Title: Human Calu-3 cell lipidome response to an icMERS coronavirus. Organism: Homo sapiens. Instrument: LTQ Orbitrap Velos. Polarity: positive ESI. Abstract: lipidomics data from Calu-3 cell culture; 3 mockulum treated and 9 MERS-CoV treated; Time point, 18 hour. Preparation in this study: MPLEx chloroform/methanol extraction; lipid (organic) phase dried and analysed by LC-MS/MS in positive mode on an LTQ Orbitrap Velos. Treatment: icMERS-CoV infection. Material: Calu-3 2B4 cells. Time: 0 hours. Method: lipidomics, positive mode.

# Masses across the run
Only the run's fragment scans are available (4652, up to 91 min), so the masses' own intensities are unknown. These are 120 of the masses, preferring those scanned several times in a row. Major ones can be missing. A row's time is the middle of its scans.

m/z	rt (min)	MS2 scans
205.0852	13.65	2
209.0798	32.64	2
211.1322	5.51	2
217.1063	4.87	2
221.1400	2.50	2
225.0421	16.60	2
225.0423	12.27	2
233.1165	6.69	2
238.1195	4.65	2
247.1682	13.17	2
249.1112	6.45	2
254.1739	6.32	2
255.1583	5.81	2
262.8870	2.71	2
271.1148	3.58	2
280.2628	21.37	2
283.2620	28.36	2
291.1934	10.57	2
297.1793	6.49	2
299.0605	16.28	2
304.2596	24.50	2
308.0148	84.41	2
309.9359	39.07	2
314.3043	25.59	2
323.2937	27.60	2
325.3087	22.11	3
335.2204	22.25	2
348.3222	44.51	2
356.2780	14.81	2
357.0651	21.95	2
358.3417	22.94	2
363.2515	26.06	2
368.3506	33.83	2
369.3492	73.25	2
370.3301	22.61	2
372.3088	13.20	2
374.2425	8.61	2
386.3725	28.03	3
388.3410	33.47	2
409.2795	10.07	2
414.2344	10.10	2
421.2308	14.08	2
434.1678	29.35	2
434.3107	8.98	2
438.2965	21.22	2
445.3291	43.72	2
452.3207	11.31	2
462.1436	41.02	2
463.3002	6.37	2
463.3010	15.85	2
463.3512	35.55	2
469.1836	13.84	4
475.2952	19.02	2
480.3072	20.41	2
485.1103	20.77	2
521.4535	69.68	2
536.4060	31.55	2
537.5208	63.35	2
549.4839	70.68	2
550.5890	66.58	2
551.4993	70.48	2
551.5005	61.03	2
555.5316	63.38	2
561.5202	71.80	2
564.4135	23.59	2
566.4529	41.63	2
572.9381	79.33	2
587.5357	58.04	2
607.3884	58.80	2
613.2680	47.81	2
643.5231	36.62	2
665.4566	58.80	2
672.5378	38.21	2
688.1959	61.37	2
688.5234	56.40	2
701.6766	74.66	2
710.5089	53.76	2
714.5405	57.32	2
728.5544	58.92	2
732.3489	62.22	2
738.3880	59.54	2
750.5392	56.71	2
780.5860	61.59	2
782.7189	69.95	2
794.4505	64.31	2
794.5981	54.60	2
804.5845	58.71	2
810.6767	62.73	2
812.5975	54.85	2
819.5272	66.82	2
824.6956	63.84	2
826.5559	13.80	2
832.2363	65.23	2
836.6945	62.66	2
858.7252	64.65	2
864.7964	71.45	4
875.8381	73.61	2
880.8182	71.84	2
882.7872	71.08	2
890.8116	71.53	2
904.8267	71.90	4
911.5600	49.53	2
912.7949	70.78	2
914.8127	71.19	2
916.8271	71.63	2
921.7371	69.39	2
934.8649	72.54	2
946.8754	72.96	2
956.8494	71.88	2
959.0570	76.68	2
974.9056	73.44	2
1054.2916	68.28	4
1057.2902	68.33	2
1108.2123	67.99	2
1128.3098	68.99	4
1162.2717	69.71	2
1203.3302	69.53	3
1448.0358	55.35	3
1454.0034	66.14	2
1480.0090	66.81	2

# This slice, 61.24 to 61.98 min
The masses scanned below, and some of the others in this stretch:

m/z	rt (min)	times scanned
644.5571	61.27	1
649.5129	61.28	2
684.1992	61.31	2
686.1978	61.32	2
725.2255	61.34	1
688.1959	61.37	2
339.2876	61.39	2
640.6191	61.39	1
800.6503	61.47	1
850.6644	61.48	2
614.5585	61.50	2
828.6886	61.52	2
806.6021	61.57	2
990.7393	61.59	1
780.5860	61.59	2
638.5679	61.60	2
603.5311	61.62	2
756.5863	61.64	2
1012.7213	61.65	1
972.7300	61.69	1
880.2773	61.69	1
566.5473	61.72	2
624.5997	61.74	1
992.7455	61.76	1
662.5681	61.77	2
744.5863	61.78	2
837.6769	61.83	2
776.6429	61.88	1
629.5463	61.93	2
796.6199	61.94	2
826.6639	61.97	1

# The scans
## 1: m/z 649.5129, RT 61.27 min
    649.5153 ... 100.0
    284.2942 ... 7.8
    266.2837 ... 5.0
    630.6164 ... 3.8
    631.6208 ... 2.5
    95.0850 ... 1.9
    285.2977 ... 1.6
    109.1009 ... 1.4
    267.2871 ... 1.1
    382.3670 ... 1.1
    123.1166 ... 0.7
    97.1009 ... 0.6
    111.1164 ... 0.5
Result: Ion formula probably C41H70NaO4+. This ion alone may not settle the call.

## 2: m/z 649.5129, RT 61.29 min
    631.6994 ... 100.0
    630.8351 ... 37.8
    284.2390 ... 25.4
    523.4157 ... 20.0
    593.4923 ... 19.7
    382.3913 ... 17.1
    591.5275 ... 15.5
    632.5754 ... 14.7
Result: Ion formula C41H70NaO4+; adduct and structure open. This ion alone may not settle the call.

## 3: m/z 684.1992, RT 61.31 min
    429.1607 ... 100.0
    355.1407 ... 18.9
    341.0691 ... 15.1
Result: Likely siloxane background ion. A better scan would help confirm this. Estimated probability 0.93.

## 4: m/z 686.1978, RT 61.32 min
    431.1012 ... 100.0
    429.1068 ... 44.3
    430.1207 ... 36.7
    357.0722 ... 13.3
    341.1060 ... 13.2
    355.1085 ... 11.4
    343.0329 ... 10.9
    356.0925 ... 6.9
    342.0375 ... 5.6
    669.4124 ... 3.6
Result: Likely siloxane background ion. A better scan would help confirm this. Estimated probability 0.93.

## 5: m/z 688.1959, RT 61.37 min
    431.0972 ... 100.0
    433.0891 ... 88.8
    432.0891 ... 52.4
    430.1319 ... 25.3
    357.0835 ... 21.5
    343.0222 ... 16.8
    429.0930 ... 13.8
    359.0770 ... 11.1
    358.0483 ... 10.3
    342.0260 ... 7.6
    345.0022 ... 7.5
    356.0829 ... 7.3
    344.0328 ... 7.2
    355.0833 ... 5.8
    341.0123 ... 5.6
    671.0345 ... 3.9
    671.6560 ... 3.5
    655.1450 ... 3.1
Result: Formula candidates: C34H35NNaO13+ 0.13. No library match.

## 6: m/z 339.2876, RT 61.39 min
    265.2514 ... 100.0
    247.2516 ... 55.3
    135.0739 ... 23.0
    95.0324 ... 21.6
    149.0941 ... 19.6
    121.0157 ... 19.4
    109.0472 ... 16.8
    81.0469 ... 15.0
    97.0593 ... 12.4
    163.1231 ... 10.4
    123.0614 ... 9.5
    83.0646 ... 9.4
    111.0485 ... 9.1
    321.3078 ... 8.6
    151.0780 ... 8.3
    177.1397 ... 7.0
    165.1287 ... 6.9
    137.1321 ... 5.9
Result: Ion formula probably C21H39O3+. Much of the strong signal is not assigned to this ion.

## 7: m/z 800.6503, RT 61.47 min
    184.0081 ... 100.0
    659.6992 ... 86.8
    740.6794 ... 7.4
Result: Ion formula probably C46H91NO7P+. A better scan would help confirm this.

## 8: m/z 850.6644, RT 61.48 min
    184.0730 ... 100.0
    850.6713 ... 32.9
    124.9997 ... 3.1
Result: Likely formula C50H92NO7P ([M+H]+, ion C50H93NO7P+). Estimated probability 0.79.
Fragment ions: 850.6713 = C50H93NO7P+ (precursor); 184.0730 = C5H15NO4P+

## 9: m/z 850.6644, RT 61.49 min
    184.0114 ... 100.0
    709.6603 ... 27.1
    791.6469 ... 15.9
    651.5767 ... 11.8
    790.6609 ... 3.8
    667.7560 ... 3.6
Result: Ion formula probably C50H93NO7P+. A better scan would help confirm this.

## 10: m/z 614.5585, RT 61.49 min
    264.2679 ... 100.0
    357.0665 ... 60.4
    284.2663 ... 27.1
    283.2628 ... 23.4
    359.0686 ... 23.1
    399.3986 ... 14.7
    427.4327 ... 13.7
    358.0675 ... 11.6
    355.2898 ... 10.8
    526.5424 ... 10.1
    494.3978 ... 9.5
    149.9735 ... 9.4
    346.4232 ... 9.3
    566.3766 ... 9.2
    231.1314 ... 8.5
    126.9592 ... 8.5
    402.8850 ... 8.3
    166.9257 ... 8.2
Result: Likely inorganic or metal-containing ion. A better scan would help confirm this. Estimated probability 0.78.

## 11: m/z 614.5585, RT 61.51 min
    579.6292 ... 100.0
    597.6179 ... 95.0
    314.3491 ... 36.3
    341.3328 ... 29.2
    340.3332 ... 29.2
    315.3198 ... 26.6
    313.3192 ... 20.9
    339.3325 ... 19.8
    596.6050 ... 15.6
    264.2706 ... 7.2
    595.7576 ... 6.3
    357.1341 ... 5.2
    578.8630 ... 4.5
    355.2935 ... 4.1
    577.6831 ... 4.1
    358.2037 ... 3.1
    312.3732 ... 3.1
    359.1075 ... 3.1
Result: Likely inorganic or metal-containing ion. A better scan would help confirm this. Estimated probability 0.78.

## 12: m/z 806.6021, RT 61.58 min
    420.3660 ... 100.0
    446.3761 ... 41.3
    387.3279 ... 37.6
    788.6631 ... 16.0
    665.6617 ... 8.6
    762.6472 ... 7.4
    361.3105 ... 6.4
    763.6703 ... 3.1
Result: Ion formula probably C47H85NO7P+. A better scan would help confirm this.

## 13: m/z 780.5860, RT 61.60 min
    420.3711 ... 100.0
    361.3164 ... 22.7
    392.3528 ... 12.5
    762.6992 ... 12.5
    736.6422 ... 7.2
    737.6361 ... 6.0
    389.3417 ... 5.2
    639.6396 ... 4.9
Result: Ion formula C45H83NO7P+; adduct and structure open. A better scan would help confirm this. Estimated probability 0.98.
Fragment ions: 392.3528 = C25H46NO2+; 389.3417 = C26H45O2+

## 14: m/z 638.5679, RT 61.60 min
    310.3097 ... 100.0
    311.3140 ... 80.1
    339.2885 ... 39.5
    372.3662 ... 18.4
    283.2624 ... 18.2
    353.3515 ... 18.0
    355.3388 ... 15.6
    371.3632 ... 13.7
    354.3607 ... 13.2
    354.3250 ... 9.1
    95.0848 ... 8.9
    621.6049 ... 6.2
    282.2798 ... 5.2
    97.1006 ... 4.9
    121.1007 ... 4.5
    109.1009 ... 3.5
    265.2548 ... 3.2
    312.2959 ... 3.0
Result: Ion formula probably C39H76NO5+.

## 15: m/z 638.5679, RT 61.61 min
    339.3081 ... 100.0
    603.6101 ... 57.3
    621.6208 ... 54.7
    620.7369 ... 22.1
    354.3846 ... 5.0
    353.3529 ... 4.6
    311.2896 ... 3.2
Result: Ion formula probably C39H76NO5+. A better scan would help confirm this. Much of the strong signal is not assigned to this ion.

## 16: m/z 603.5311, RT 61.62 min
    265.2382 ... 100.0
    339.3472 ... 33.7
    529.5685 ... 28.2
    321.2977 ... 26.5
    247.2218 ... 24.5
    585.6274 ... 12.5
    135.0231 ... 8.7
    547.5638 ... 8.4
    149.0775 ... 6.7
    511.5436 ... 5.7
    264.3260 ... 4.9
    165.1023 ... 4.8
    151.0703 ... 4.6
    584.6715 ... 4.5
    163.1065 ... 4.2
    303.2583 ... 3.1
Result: Ion formula C39H71O4+; adduct and structure open. A better scan would help confirm this. Much of the strong signal is not assigned to this ion.

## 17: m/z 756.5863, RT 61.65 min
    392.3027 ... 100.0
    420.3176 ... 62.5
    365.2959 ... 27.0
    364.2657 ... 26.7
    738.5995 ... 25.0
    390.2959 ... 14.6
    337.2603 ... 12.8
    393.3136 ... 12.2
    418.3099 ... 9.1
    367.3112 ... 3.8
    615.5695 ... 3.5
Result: Ion formula probably C43H83NO7P+. Estimated probability 0.78.
Fragment ions: 337.2603 = C20H35NO3+•

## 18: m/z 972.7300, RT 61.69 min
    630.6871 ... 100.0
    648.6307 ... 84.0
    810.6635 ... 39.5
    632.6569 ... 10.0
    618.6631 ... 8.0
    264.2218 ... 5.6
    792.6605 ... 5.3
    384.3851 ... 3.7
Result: Probably Hex2Cer 42:2;O2, C54H101NO13, as [M+H]+. Estimated probability 0.80.
Fragment ions: 648.6307 = C42H82NO3+; 630.6871 = C44H88N+

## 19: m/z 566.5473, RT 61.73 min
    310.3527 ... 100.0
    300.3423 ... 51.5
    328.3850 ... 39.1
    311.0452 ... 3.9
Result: Ion formula C36H72NO3+; adduct and structure open. A better scan would help confirm this. Much of the strong signal is not assigned to this ion.

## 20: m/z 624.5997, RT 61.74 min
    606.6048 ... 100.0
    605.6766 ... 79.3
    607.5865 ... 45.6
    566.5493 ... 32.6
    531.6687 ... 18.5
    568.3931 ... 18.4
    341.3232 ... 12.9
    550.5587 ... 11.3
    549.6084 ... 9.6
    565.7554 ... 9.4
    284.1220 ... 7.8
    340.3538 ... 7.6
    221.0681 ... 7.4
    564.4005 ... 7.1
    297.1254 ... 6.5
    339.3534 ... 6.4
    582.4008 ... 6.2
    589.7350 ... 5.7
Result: Likely inorganic or metal-containing ion. Estimated probability 0.65.

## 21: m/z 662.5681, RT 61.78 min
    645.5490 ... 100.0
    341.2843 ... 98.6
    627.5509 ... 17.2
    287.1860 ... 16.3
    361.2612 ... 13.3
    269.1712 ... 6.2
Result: Ion formula C41H76NO5+; adduct and structure open. A better scan would help confirm this. Estimated probability 0.98.
Fragment ions: 361.2612 = C22H35NO3+•; 341.2843 = C24H37O+; 287.1860 = C15H27O5+

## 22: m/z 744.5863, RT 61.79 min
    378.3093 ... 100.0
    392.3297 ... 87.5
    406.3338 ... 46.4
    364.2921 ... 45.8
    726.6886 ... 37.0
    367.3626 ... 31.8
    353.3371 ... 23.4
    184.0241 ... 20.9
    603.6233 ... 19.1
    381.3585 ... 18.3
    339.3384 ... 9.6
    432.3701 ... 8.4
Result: Ion formula probably C42H83NO7P+. A better scan would help confirm this.

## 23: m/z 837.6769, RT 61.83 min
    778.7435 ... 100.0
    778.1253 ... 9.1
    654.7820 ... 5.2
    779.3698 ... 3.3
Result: Ion formula C47H95N2NaO6P+; adduct and structure open. A better scan would help confirm this. Much of the strong signal is not assigned to this ion.

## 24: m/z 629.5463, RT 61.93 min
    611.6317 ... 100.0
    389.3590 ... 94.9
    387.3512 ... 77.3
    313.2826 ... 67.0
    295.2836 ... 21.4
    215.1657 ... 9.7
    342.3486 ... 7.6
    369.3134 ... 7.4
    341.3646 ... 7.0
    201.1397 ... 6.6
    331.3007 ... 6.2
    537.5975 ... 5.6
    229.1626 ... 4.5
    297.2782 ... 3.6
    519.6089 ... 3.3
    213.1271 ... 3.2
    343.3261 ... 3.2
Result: Ion formula probably C41H73O4+. A better scan would help confirm this. Much of the strong signal is not assigned to this ion.

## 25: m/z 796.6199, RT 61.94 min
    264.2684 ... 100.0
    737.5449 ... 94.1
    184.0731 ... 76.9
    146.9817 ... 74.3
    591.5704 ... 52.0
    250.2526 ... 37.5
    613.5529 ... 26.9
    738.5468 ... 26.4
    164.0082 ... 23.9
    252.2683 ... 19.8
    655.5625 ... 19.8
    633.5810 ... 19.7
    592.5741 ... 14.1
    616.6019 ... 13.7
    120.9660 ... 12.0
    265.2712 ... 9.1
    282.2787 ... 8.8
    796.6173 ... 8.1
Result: Ion formula probably C44H88NNaO7P+. A better scan would help confirm this. Estimated probability 0.76.
Fragment ions: 796.6173 = C44H88NNaO7P+ (precursor); 737.5449 = C41H79NaO7P+ (C3H9N lost); 282.2787 = C18H36NO+; 264.2684 = C18H34N+; 252.2683 = C17H34N+; 250.2526 = C17H32N+; 164.0082 = C2H8NNaO4P+; 146.9817 = C2H5NaO4P+

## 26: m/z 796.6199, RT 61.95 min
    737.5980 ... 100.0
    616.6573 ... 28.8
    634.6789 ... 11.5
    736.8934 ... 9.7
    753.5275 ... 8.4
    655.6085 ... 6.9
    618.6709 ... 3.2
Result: Ion formula probably C44H88NNaO7P+. A better scan would help confirm this. Much of the strong signal is not assigned to this ion.

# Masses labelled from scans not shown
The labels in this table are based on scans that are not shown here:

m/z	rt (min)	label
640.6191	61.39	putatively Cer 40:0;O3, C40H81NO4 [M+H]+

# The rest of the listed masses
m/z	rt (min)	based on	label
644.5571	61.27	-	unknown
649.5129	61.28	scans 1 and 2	tentatively C41H70NaO4+
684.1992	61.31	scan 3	probably a siloxane background ion
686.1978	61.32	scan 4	probably a siloxane background ion
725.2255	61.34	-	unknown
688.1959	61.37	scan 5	unknown
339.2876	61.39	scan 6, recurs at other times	tentatively C21H39O3+ (the spectrum may be mixed) (perhaps background, or a peak's tail)
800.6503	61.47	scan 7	tentatively C46H91NO7P+
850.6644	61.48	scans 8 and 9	probably C50H92NO7P [M+H]+
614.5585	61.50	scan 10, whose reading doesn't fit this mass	unknown
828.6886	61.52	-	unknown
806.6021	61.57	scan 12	tentatively C47H85NO7P+
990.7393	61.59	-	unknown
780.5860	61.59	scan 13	probably C45H83NO7P+
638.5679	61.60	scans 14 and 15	tentatively C39H76NO5+
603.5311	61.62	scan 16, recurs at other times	probably C39H71O4+ (the spectrum may be mixed) (perhaps background, or a peak's tail)
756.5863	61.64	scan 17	tentatively C43H83NO7P+
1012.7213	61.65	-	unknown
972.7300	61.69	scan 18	likely Hex2Cer 42:2;O2, C54H101NO13 [M+H]+
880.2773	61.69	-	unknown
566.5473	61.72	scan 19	probably C36H72NO3+ (the spectrum may be mixed)
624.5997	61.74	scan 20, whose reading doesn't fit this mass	unknown
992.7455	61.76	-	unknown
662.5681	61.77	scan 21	probably C41H76NO5+
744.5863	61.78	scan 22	tentatively C42H83NO7P+
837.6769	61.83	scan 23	probably C47H95N2NaO6P+ (the spectrum may be mixed)
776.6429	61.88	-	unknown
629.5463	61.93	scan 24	tentatively C41H73O4+ (the spectrum may be mixed)
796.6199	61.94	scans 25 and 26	tentatively C44H88NNaO7P+
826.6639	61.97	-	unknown